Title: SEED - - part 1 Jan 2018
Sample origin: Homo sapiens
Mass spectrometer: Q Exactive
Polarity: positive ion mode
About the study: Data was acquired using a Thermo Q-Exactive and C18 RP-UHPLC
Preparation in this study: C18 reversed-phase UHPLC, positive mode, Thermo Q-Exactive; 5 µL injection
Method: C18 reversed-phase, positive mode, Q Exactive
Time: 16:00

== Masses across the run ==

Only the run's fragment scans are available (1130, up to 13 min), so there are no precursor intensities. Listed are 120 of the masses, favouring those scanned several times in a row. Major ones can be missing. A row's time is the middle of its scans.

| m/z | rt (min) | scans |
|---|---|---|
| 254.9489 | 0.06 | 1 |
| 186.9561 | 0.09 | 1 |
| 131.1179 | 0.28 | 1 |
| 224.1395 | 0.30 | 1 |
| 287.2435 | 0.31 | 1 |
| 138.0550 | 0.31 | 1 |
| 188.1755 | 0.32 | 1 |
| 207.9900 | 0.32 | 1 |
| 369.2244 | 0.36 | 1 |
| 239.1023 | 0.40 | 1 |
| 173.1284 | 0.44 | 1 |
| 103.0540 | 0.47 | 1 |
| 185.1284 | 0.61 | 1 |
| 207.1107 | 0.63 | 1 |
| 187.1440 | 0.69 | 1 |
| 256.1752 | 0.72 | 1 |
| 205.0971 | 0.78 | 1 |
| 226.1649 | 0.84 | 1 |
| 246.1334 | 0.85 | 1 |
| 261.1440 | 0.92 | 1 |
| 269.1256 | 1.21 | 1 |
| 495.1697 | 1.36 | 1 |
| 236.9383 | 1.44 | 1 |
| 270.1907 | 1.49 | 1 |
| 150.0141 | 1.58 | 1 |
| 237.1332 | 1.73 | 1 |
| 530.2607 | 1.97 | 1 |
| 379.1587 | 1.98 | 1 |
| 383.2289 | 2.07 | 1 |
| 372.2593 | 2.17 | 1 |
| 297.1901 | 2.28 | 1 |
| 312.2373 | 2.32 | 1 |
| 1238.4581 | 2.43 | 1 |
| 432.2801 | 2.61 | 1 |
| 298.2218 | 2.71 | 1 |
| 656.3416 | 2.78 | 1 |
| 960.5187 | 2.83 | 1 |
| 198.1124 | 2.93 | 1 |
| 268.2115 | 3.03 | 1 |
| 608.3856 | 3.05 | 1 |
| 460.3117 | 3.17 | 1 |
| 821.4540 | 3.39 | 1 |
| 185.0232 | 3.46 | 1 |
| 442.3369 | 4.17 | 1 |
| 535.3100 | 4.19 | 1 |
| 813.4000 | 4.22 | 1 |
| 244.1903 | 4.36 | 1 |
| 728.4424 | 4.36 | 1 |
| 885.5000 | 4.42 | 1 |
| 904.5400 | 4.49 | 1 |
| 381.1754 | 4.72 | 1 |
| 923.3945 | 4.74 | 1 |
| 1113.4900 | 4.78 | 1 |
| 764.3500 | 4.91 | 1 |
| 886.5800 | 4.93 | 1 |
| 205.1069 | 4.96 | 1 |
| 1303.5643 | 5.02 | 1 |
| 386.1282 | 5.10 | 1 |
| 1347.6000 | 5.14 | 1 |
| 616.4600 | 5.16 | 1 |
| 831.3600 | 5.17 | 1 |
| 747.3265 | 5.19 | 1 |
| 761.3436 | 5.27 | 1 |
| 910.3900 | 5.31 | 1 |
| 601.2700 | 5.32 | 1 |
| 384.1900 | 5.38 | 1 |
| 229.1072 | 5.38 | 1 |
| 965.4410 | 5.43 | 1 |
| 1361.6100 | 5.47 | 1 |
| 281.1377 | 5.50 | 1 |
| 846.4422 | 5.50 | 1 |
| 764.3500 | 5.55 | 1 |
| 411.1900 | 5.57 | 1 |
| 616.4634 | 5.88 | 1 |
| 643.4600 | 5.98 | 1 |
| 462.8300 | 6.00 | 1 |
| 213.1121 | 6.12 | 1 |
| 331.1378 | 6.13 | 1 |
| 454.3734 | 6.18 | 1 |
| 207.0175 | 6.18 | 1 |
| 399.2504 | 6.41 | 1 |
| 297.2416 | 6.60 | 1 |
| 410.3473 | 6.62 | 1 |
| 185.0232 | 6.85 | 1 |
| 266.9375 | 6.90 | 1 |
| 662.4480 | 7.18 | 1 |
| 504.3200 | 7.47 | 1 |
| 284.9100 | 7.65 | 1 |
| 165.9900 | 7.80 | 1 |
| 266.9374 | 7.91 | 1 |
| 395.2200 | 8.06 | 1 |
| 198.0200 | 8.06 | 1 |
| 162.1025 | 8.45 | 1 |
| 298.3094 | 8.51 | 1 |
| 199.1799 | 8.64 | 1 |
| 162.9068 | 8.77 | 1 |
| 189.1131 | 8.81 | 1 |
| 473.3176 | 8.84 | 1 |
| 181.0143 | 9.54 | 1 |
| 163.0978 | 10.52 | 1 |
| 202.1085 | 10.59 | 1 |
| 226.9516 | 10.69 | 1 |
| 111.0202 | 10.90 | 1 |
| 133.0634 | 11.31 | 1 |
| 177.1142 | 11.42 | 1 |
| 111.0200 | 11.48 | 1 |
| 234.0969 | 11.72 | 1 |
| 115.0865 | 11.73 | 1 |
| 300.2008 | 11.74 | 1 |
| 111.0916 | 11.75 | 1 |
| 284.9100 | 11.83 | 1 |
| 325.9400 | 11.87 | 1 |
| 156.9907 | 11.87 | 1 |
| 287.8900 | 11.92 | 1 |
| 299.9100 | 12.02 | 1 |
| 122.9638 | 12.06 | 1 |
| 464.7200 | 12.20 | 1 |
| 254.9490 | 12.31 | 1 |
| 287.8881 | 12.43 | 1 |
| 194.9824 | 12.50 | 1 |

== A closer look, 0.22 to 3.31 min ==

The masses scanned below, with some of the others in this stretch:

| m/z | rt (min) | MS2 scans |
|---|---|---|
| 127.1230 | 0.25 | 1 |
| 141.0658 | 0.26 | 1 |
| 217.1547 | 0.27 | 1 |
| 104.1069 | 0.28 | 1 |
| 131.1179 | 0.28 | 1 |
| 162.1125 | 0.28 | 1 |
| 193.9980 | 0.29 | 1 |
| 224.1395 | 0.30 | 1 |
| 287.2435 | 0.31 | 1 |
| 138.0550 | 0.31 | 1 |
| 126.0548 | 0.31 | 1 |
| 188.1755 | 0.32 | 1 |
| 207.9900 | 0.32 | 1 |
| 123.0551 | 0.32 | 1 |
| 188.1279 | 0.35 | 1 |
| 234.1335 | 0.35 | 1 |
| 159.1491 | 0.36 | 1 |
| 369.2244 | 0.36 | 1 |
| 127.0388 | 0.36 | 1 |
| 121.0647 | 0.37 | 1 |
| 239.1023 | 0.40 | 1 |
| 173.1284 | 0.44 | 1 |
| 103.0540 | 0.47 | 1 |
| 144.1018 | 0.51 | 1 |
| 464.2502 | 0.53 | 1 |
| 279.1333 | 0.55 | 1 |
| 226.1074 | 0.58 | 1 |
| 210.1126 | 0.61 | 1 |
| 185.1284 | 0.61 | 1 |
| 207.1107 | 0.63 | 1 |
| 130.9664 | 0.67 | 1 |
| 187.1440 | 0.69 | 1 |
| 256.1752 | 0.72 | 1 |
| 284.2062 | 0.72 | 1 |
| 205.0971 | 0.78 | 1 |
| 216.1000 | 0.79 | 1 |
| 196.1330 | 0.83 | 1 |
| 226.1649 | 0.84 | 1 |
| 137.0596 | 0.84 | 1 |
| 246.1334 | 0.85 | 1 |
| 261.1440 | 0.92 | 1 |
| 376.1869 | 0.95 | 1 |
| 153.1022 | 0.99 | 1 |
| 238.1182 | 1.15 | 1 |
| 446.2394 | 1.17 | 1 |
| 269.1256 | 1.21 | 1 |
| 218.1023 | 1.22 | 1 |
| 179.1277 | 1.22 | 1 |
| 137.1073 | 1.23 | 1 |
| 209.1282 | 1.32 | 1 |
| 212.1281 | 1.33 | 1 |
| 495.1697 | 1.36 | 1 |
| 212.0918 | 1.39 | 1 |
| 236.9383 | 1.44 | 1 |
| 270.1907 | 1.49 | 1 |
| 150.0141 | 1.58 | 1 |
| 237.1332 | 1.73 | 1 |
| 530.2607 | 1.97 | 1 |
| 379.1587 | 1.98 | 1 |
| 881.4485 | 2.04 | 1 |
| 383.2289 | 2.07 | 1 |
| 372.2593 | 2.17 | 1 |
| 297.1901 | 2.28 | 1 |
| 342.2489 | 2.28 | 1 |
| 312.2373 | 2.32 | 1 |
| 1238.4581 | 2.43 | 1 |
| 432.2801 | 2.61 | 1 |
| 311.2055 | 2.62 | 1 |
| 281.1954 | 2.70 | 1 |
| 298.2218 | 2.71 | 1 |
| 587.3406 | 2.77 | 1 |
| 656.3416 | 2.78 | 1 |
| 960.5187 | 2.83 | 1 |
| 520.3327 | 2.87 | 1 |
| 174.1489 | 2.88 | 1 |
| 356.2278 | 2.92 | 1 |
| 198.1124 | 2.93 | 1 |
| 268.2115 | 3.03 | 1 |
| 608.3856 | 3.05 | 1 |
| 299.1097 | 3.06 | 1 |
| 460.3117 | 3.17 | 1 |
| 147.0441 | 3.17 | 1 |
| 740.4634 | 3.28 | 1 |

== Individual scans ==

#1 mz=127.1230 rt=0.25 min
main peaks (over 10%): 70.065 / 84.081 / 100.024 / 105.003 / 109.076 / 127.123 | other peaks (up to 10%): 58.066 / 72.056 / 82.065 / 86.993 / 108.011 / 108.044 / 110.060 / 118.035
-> Composition C7H15N2+; not identified further. Confidence 0.99.
Peak assignments:
- 58.066 C3H8N+ loss of C4H7N
- 70.065 C4H8N+ loss of C3H7N
- 82.065 C5H8N+ loss of C2H7N
- 84.081 C5H10N+ loss of C2H5N
- 127.123 C7H15N2+ (precursor)

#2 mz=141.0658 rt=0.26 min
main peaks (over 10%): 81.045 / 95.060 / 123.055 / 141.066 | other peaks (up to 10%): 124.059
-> Tentatively imidazole propionate, O=C(O)CCc1c[nH]cn1 (C6H8N2O2, [M+H]+). Confidence 0.53.
Candidates for C6H8N2O2 [M+H]+, with the chance of each:
- imidazole propionate, O=C(O)CCc1c[nH]cn1 (0.53)
- 2-(1,2-dihydropyrazin-2-yl)acetic acid, O=C(O)CC1C=NC=CN1 (0.05)
- none of these (0.42)
Peak assignments:
- 81.045 C4H5N2+ loss of C2H4O2
- 95.060 C5H7N2+ loss of CH2O2
- 123.055 C6H7N2O+ loss of H2O
- 141.066 C6H9N2O2+ (precursor)

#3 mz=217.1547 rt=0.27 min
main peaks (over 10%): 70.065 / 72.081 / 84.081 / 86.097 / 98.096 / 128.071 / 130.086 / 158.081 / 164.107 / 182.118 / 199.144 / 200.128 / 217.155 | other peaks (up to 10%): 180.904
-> Composition C10H21N2O3+; not identified further. Confidence 1.00.
Peak assignments:
- 70.065 C4H8N+
- 72.081 C4H10N+
- 84.081 C5H10N+
- 86.097 C5H12N+
- 98.096 C6H12N+
- 128.071 C6H10NO2+ loss of C4H11NO
- 130.086 C6H12NO2+ loss of C4H9NO
- 158.081 C7H12NO3+ loss of C3H9N
- 164.107 C10H14NO+ loss of 2 H2O + NH3
- 182.118 C10H16NO2+ loss of H2O + NH3
- 199.144 C10H19N2O2+ loss of H2O
- 200.128 C10H18NO3+ loss of NH3
- 217.155 C10H21N2O3+ (precursor)

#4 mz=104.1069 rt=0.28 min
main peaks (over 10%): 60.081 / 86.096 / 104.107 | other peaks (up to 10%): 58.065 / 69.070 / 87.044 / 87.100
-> Composition C5H14NO+; not identified further. Confidence 1.00.
Peak assignments:
- 58.065 C3H8N+ loss of C2H6O
- 60.081 C3H10N+ loss of C2H4O
- 69.070 C5H9+ loss of H2O + NH3
- 86.096 C5H12N+ loss of H2O
- 104.107 C5H14NO+ (precursor)

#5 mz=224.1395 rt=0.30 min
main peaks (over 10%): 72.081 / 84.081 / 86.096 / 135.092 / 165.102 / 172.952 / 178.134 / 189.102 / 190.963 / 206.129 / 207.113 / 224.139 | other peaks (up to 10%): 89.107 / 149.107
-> Likely formula C11H17N3O2 ([M+H]+, ion C11H18N3O2+). Confidence 0.78.
Peak assignments:
- 72.081 C4H10N+
- 84.081 C5H10N+
- 86.096 C5H12N+
- 89.107 C4H13N2+
- 135.092 C8H11N2+ loss of C3H7NO2
- 149.107 C9H13N2+ loss of C2H5NO2
- 165.102 C9H13N2O+ loss of C2H5NO
- 178.134 C10H16N3+ loss of CH2O2
- 189.102 C11H13N2O+ loss of H2O + NH3
- 206.129 C11H16N3O+ loss of H2O
- 207.113 C11H15N2O2+ loss of NH3
- 224.139 C11H18N3O2+ (precursor)

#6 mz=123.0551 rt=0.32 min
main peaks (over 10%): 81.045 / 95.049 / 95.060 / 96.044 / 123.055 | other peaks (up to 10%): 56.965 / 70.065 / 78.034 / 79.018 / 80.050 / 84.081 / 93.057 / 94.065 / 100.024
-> Elutes with scan 2, and together they fit one molecule, C6H8N2O2, as [M+H]+ there and [M+H-H2O]+ here. So this ion is probably C6H7N2O+.
Candidates for C6H6N2O [M+H]+, with the chance of each:
- 2-Acetylpyrazine, CC(=O)c1cnccn1 (0.15)
- 1-pyrimidin-4-ylethanone, CC(=O)c1ccncn1 (0.03)
- none of these (0.82)
Peak assignments:
- 79.018 C5H3O+ loss of CH4N2
- 80.050 C5H6N+ loss of HNCO
- 81.045 C4H5N2+ loss of C2H2O
- 95.060 C5H7N2+ loss of CO
- 96.044 C5H6NO+ loss of HCN
- 123.055 C6H7N2O+ (precursor)

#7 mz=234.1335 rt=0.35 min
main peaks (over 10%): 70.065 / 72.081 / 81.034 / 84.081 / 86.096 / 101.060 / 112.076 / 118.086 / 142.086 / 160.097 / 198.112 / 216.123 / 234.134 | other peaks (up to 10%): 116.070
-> Likely formula C10H19NO5 ([M+H]+, ion C10H20NO5+). Confidence 0.94.
Peak assignments:
- 70.065 C4H8N+
- 72.081 C4H10N+
- 81.034 C5H5O+
- 84.081 C5H10N+
- 86.096 C5H12N+
- 101.060 C5H9O2+
- 112.076 C6H10NO+
- 116.070 C5H10NO2+
- 118.086 C5H12NO2+
- 142.086 C7H12NO2+ loss of C3H8O3
- 160.097 C7H14NO3+ loss of C3H6O2
- 198.112 C10H16NO3+ loss of 2 H2O
- 216.123 C10H18NO4+ loss of H2O
- 234.134 C10H20NO5+ (precursor)

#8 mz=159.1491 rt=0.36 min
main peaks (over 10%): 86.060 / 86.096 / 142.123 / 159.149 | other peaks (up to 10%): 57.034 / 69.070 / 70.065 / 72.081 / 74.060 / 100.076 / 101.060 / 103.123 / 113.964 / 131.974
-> [M+H]+ of C3:0 Cadaverine (C8H18N2O); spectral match. CCC(=O)NCCCCCN No standard was run, so an isomer is possible.
Peak assignments:
- 57.034 C3H5O+
- 69.070 C5H9+ loss of C3H10N2O
- 74.060 C3H8NO+ loss of C5H11N
- 86.060 C4H8NO+ (piece *CNC(=O)CC)
- 86.096 C5H12N+ (piece *CCCCCN)
- 103.123 C5H15N2+ (piece *NCCCCCN)
- 142.123 C8H16NO+ loss of NH3
- 159.149 C8H19N2O+ (precursor)

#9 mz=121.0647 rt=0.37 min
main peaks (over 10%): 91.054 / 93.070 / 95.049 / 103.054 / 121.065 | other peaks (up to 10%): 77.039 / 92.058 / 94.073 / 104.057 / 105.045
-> Composition C8H9O+; not identified further. Confidence 1.00.
Peak assignments:
- 77.039 C6H5+ loss of C2H4O
- 91.054 C7H7+ loss of CH2O
- 93.070 C7H9+ loss of CO
- 95.049 C6H7O+ loss of C2H2
- 103.054 C8H7+ loss of H2O
- 121.065 C8H9O+ (precursor)

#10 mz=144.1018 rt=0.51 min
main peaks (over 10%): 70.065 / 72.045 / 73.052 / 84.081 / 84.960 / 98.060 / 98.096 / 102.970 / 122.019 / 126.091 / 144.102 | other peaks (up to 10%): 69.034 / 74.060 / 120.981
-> Composition C7H14NO2+; not identified further. Confidence 0.96.
Peak assignments:
- 69.034 C4H5O+ loss of C3H9NO
- 70.065 C4H8N+ loss of C3H6O2
- 72.045 C3H6NO+ loss of C4H8O
- 74.060 C3H8NO+ loss of C4H6O
- 84.081 C5H10N+ loss of C2H4O2
- 98.060 C5H8NO+ loss of C2H6O
- 98.096 C6H12N+ loss of CH2O2
- 126.091 C7H12NO+ loss of H2O
- 144.102 C7H14NO2+ (precursor)

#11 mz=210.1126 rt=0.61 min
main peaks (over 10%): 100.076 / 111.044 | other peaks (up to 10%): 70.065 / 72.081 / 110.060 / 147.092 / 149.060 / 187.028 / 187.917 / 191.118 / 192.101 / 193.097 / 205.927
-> Composition C11H16NO3+; not identified further. Confidence 0.93.
Peak assignments:
- 70.065 C4H8N+
- 100.076 C5H10NO+
- 111.044 C6H7O2+ loss of C5H9NO

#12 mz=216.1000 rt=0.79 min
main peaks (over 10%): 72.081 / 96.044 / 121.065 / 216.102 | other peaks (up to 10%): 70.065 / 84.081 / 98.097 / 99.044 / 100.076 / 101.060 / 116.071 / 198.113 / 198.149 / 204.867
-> Best ion formula, uncertain: C11H15NNaO2+. Another ion of the same compound would help confirm this. Confidence 0.63.
Peak assignments:
- 70.065 C4H8N+
- 72.081 C4H10N+
- 84.081 C5H10N+
- 96.044 C5H6NO+
- 99.044 C5H7O2+
- 100.076 C5H10NO+
- 101.060 C5H9O2+
- 116.071 C5H10NO2+
- 121.065 C8H9O+ loss of C3H6NNaO
- 216.102 C11H15NNaO2+ (precursor)

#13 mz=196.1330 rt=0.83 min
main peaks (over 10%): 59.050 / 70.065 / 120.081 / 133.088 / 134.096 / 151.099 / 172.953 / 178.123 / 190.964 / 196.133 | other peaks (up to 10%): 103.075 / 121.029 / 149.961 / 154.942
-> Best ion formula, uncertain: C11H18NO2+. The call may need more than this one scan. Confidence 0.84.
Peak assignments:
- 59.050 C3H7O+
- 70.065 C4H8N+
- 103.075 C5H11O2+ loss of C6H7N
- 120.081 C8H10N+ loss of C3H8O2
- 134.096 C9H12N+ loss of C2H6O2
- 151.099 C9H13NO+•
- 178.123 C11H16NO+ loss of H2O
- 196.133 C11H18NO2+ (precursor)

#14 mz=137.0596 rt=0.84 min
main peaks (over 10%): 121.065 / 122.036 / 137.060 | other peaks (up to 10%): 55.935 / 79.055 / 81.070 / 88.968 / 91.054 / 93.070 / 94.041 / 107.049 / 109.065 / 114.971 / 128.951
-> Composition C8H9O2+; not identified further. Confidence 0.98.
Peak assignments:
- 79.055 C6H7+ loss of C2H2O2
- 81.070 C6H9+ loss of C2O2
- 91.054 C7H7+ loss of CH2O2
- 93.070 C7H9+ loss of CO2
- 94.041 C6H6O+•
- 109.065 C7H9O+ loss of CO
- 122.036 C7H6O2+•
- 137.060 C8H9O2+ (precursor)

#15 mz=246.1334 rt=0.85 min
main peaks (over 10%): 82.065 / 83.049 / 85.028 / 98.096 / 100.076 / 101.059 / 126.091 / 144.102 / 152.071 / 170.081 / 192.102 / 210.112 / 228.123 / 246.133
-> Likely formula C11H19NO5 ([M+H]+, ion C11H20NO5+). Confidence 0.71.
Peak assignments:
- 82.065 C5H8N+
- 83.049 C5H7O+
- 85.028 C4H5O2+
- 98.096 C6H12N+
- 100.076 C5H10NO+
- 101.059 C5H9O2+
- 126.091 C7H12NO+
- 144.102 C7H14NO2+
- 152.071 C8H10NO2+
- 170.081 C8H12NO3+ loss of C3H8O2
- 192.102 C11H14NO2+ loss of 3 H2O
- 210.112 C11H16NO3+ loss of 2 H2O
- 228.123 C11H18NO4+ loss of H2O
- 246.133 C11H20NO5+ (precursor)

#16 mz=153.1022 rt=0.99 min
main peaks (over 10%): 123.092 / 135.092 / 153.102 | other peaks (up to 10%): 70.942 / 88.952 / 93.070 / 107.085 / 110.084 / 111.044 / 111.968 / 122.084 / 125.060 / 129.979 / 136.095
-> Composition C8H13N2O+; not identified further. Confidence 0.98.
Candidates for C8H12N2O [M+H]+, with the chance of each:
- 2-(3,6-dimethylpyrazin-2-yl)ethanol, Cc1cnc(C)c(CCO)n1 (0.12)
- Cc1cnc(CCO)c(C)n1 (in silico) (0.04)
- none of these (0.84)
Peak assignments:
- 93.070 C7H9+ loss of CH4N2O
- 123.092 C7H11N2+ loss of CH2O
- 135.092 C8H11N2+ loss of H2O
- 153.102 C8H13N2O+ (precursor)

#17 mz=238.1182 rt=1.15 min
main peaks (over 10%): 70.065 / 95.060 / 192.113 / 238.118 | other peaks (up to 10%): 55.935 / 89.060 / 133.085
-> Likely formula C11H15N3O3 ([M+H]+, ion C11H16N3O3+). Confidence 0.97.
Peak assignments:
- 70.065 C4H8N+
- 95.060 C5H7N2+
- 192.113 C10H14N3O+ loss of CH2O2
- 238.118 C11H16N3O3+ (precursor)

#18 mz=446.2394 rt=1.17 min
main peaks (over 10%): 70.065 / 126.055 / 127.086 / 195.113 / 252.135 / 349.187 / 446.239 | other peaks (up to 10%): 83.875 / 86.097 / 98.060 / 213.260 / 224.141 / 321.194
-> Likely formula C22H31N5O5 ([M+H]+, ion C22H32N5O5+). Confidence 0.97.
Candidates for C22H31N5O5 [M+H]+, with the chance of each:
- O=C1NCC(=O)N2CCCC2C(=O)N2CCCC2C(=O)N2CCCC2C(=O)N2CCCC12 (in silico) (0.20)
- none of these (0.80)
Peak assignments:
- 70.065 C4H8N+
- 86.097 C5H12N+
- 98.060 C5H8NO+
- 126.055 C6H8NO2+
- 127.086 C6H11N2O+
- 195.113 C10H15N2O2+
- 252.135 C12H18N3O3+
- 349.187 C17H25N4O4+ loss of C5H7NO
- 446.239 C22H32N5O5+ (precursor)

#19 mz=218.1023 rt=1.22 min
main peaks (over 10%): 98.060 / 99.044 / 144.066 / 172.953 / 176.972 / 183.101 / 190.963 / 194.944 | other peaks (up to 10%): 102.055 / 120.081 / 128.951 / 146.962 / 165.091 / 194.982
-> Likely formula C9H15NO5 ([M+H]+, ion C9H16NO5+). Confidence 0.90.
Candidates for C9H15NO5 [M+H]+, with the chance of each:
- 2-(butanoylamino)pentanedioic acid, CCCC(=O)NC(CCC(=O)O)C(=O)O (0.31)
- none of these (0.69)
Peak assignments:
- 98.060 C5H8NO+
- 99.044 C5H7O2+
- 102.055 C4H8NO2+
- 120.081 C8H10N+
- 144.066 C6H10NO3+ loss of C3H6O2

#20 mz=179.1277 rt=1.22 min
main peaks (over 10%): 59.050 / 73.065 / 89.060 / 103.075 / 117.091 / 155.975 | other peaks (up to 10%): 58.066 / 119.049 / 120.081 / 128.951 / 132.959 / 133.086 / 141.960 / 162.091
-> Likely formula C8H18O4 ([M+H]+, ion C8H19O4+). Confidence 1.00.
Peak assignments:
- 59.050 C3H7O+
- 73.065 C4H9O+
- 89.060 C4H9O2+ loss of C4H10O2
- 103.075 C5H11O2+ loss of C3H8O2
- 117.091 C6H13O2+ loss of C2H6O2

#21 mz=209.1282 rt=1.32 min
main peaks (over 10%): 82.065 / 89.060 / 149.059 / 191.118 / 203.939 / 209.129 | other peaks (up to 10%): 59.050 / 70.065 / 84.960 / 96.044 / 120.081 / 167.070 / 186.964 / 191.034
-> Composition C11H17N2O2+; not identified further. Confidence 0.99.
Peak assignments:
- 59.050 C3H7O+
- 70.065 C4H8N+
- 82.065 C5H8N+
- 96.044 C5H6NO+
- 120.081 C8H10N+ loss of C3H7NO2
- 149.059 C9H9O2+ loss of C2H8N2
- 191.118 C11H15N2O+ loss of H2O
- 209.129 C11H17N2O2+ (precursor)

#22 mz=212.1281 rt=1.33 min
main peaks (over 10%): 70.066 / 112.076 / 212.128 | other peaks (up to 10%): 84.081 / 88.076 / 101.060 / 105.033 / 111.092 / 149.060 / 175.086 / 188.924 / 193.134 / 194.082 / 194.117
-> Composition C11H18NO3+; not identified further. Confidence 1.00.
Peak assignments:
- 70.066 C4H8N+
- 84.081 C5H10N+
- 88.076 C4H10NO+
- 105.033 C7H5O+
- 112.076 C6H10NO+
- 149.060 C9H9O2+
- 194.117 C11H16NO2+ loss of H2O
- 212.128 C11H18NO3+ (precursor)

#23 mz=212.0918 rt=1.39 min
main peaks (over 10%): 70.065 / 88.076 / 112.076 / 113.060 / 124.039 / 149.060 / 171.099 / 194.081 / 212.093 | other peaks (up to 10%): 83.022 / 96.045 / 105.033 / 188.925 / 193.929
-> Composition C10H14NO4+; not identified further. Confidence 0.99.
Candidates for C10H13NO4 [M+H]+, with the chance of each:
- 2-[bis(2-hydroxyethyl)amino]cyclohexa-2,5-diene-1,4-dione, O=C1C=CC(=O)C(N(CCO)CCO)=C1 (0.05)
- O=C(OCCOCCO)c1ccccn1 (in silico) (0.05)
- O=C(OCCOCCO)c1cccnc1 (in silico) (0.04)
- none of these (0.86)
Peak assignments:
- 70.065 C4H8N+
- 88.076 C4H10NO+
- 96.045 C5H6NO+
- 105.033 C7H5O+
- 112.076 C6H10NO+
- 113.060 C6H9O2+ loss of C4H5NO2
- 124.039 C6H6NO2+ loss of C4H8O2
- 149.060 C9H9O2+ loss of CH5NO2
- 194.081 C10H12NO3+ loss of H2O
- 212.093 C10H14NO4+ (precursor)

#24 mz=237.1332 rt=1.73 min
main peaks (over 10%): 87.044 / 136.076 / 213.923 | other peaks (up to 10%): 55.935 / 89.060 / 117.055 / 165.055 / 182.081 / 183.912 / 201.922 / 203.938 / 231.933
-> Likely formula C10H20O6 ([M+H]+, ion C10H21O6+). Confidence 0.99.
Candidates for C10H20O6 [M+H]+, with the chance of each:
- 2-[2-[2-(2-hydroxyethoxy)ethoxy]ethoxy]ethyl acetate, CC(=O)OCCOCCOCCOCCO (in silico) (0.20)
- none of these (0.80)
Peak assignments:
- 87.044 C4H7O2+

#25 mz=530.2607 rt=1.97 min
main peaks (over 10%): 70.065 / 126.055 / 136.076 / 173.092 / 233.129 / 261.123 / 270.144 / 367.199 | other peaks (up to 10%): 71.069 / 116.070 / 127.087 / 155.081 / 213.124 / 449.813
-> Likely formula C26H35N5O7 ([M+H]+, ion C26H36N5O7+). Confidence 1.00.
Candidates for C26H35N5O7 [M+H]+, with the chance of each:
- NC(Cc1ccc(O)cc1)C(=O)N1CCCC1C(=O)N1CCCC1C(=O)NCC(=O)N1CCCC1C(=O)O (in silico) (0.19)
- none of these (0.81)
Peak assignments:
- 70.065 C4H8N+
- 116.070 C5H10NO2+
- 126.055 C6H8NO2+
- 127.087 C6H11N2O+
- 136.076 C8H10NO+
- 155.081 C7H11N2O2+
- 173.092 C7H13N2O3+
- 213.124 C10H17N2O3+
- 233.129 C13H17N2O2+
- 261.123 C14H17N2O3+
- 270.144 C12H20N3O4+

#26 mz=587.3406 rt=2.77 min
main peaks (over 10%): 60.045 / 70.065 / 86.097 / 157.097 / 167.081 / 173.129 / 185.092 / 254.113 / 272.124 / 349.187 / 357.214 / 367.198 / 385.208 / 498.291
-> Likely formula C26H46N6O9 ([M+H]+, ion C26H47N6O9+). Confidence 0.99.
Peak assignments:
- 60.045 C2H6NO+
- 70.065 C4H8N+
- 86.097 C5H12N+
- 157.097 C7H13N2O2+
- 167.081 C8H11N2O2+
- 173.129 C8H17N2O2+
- 185.092 C8H13N2O3+
- 254.113 C11H16N3O4+
- 272.124 C11H18N3O5+
- 349.187 C17H25N4O4+
- 357.214 C16H29N4O5+
- 367.198 C17H27N4O5+
- 385.208 C17H29N4O6+
- 498.291 C23H40N5O7+ loss of C3H7NO2

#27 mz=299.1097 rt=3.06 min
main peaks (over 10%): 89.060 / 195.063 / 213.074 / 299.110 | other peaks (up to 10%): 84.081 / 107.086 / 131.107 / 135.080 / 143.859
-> Small ions: 135.080 C9H11O+, 131.107 C7H15O2+, 89.060 C4H9O2+, 84.081 C5H10N+. Often a marker: 89.060 (polyethylene glycol unit); isomers are possible.

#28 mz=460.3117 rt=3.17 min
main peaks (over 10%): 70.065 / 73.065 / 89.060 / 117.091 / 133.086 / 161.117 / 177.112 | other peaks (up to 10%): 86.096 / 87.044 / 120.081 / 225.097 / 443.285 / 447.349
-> Composition C20H46NO10+; not identified further. Confidence 1.00.
Peak assignments:
- 73.065 C4H9O+
- 87.044 C4H7O2+
- 89.060 C4H9O2+
- 117.091 C6H13O2+
- 133.086 C6H13O3+
- 161.117 C8H17O3+
- 177.112 C8H17O4+
- 443.285 C20H43O10+ loss of NH3

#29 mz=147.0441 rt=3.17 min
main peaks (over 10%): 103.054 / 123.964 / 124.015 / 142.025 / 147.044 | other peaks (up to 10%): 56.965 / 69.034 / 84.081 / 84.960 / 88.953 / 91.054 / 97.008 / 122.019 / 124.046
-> Neutral losses: CO2 to 103.054. Small ions: 103.054 C8H7+, 91.054 C7H7+, 84.081 C5H10N+, 69.034 C4H5O+.

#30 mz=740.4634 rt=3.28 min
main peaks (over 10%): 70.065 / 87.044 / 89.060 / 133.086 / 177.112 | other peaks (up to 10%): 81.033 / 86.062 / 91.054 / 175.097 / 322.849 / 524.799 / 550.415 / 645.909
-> Composition C32H70NO17+; not identified further. Confidence 0.91.
Peak assignments:
- 87.044 C4H7O2+
- 89.060 C4H9O2+
- 133.086 C6H13O3+
- 177.112 C8H17O4+

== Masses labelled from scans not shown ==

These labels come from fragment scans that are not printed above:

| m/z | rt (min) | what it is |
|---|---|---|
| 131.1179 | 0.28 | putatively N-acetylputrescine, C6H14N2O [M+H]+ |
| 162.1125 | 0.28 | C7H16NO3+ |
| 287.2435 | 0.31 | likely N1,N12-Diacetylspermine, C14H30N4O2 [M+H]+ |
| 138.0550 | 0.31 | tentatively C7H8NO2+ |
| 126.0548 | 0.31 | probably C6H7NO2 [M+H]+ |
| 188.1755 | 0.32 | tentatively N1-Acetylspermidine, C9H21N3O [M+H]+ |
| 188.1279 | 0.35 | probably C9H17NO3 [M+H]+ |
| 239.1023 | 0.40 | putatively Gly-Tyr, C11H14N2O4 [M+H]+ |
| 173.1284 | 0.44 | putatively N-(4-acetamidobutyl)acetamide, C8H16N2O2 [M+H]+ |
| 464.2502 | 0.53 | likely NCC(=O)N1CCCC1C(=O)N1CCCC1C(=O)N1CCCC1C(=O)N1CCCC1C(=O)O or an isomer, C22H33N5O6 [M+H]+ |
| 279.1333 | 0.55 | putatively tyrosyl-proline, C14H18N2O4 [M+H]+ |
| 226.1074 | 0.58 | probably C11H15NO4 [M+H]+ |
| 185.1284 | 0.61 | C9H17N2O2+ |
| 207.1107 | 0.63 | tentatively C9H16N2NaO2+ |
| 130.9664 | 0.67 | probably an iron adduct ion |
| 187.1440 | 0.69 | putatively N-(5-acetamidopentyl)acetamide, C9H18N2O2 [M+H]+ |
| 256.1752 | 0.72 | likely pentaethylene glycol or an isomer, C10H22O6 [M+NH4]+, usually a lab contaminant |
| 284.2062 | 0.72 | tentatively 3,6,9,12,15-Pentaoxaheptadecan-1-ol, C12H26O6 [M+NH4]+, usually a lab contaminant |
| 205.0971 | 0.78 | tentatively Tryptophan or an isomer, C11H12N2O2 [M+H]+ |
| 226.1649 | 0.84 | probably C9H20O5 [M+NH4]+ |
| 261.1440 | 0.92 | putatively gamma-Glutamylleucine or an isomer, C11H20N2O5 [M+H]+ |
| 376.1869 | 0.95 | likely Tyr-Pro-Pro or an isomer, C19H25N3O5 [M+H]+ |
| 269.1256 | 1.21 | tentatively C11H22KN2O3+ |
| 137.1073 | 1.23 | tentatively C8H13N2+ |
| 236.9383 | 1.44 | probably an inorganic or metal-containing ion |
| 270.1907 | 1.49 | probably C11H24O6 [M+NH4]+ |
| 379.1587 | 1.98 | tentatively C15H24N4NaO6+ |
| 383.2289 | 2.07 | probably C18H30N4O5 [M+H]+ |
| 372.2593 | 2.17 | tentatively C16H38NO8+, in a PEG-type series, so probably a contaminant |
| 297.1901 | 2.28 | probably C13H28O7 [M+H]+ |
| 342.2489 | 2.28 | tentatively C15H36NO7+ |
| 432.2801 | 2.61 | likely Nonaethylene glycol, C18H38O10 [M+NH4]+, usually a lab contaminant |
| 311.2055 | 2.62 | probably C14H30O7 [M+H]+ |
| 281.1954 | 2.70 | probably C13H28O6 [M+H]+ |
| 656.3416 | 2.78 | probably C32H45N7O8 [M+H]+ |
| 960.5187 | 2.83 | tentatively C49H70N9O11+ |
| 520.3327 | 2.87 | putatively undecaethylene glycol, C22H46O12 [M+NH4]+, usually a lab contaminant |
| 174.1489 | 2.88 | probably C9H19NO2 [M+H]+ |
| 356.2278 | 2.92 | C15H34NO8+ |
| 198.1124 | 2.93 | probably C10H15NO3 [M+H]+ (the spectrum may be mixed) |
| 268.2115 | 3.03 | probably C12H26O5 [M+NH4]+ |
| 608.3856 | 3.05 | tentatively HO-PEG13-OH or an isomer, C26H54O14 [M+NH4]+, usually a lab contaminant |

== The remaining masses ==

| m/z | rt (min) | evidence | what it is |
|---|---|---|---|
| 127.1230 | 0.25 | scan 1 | C7H15N2+ |
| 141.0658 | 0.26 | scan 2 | tentatively imidazole propionate, C6H8N2O2 [M+H]+ |
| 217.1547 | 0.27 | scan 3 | C10H21N2O3+ |
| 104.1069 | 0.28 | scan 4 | C5H14NO+ |
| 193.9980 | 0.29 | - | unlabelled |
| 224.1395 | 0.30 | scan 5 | probably C11H17N3O2 [M+H]+ |
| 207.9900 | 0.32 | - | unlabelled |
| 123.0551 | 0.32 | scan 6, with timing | probably [M+H-H2O]+ of the molecule that gives 141.0658 (tentatively imidazole propionate) |
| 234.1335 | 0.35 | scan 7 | probably C10H19NO5 [M+H]+ |
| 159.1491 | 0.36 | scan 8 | putatively C3:0 Cadaverine, C8H18N2O [M+H]+ |
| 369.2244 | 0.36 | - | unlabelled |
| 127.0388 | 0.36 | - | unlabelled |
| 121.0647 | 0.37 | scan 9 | C8H9O+ |
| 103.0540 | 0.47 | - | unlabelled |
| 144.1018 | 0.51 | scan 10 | C7H14NO2+ |
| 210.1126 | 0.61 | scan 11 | C11H16NO3+ |
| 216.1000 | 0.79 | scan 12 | tentatively C11H15NNaO2+ |
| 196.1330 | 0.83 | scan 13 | tentatively C11H18NO2+ |
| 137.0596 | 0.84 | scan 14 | C8H9O2+ |
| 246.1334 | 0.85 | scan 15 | probably C11H19NO5 [M+H]+ |
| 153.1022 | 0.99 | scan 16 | C8H13N2O+ |
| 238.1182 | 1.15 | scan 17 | probably C11H15N3O3 [M+H]+ |
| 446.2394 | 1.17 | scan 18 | probably C22H31N5O5 [M+H]+ |
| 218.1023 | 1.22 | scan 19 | probably C9H15NO5 [M+H]+ |
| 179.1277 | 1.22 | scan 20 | probably C8H18O4 [M+H]+ |
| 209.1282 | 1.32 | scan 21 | C11H17N2O2+ |
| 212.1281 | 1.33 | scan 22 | C11H18NO3+ |
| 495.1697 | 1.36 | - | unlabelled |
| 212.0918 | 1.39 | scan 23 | C10H14NO4+ |
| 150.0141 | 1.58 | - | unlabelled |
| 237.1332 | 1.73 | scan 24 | probably C10H20O6 [M+H]+ |
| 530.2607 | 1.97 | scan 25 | probably C26H35N5O7 [M+H]+ |
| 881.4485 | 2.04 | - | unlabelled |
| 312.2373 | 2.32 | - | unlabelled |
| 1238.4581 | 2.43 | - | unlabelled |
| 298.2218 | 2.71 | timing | probably [M+NH4]+ of the molecule that gives 281.1954 (C13H28O6) |
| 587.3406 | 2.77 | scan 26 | probably C26H46N6O9 [M+H]+ |
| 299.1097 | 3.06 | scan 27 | unlabelled |
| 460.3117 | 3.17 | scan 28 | C20H46NO10+, in a PEG-type series, so probably a contaminant |
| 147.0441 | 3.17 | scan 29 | unlabelled |
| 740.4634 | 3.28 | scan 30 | C32H70NO17+, in a PEG-type series, so probably a contaminant |

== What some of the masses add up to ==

- At 0.26 min, 2 masses probably come from one molecule, tentatively imidazole propionate (C6H8N2O2): 141.0658 [M+H]+ and 123.0551 [M+H-H2O]+.
- At 2.70 min, 2 masses probably come from one molecule, C13H28O6: 281.1954 [M+H]+ and 298.2218 [M+NH4]+.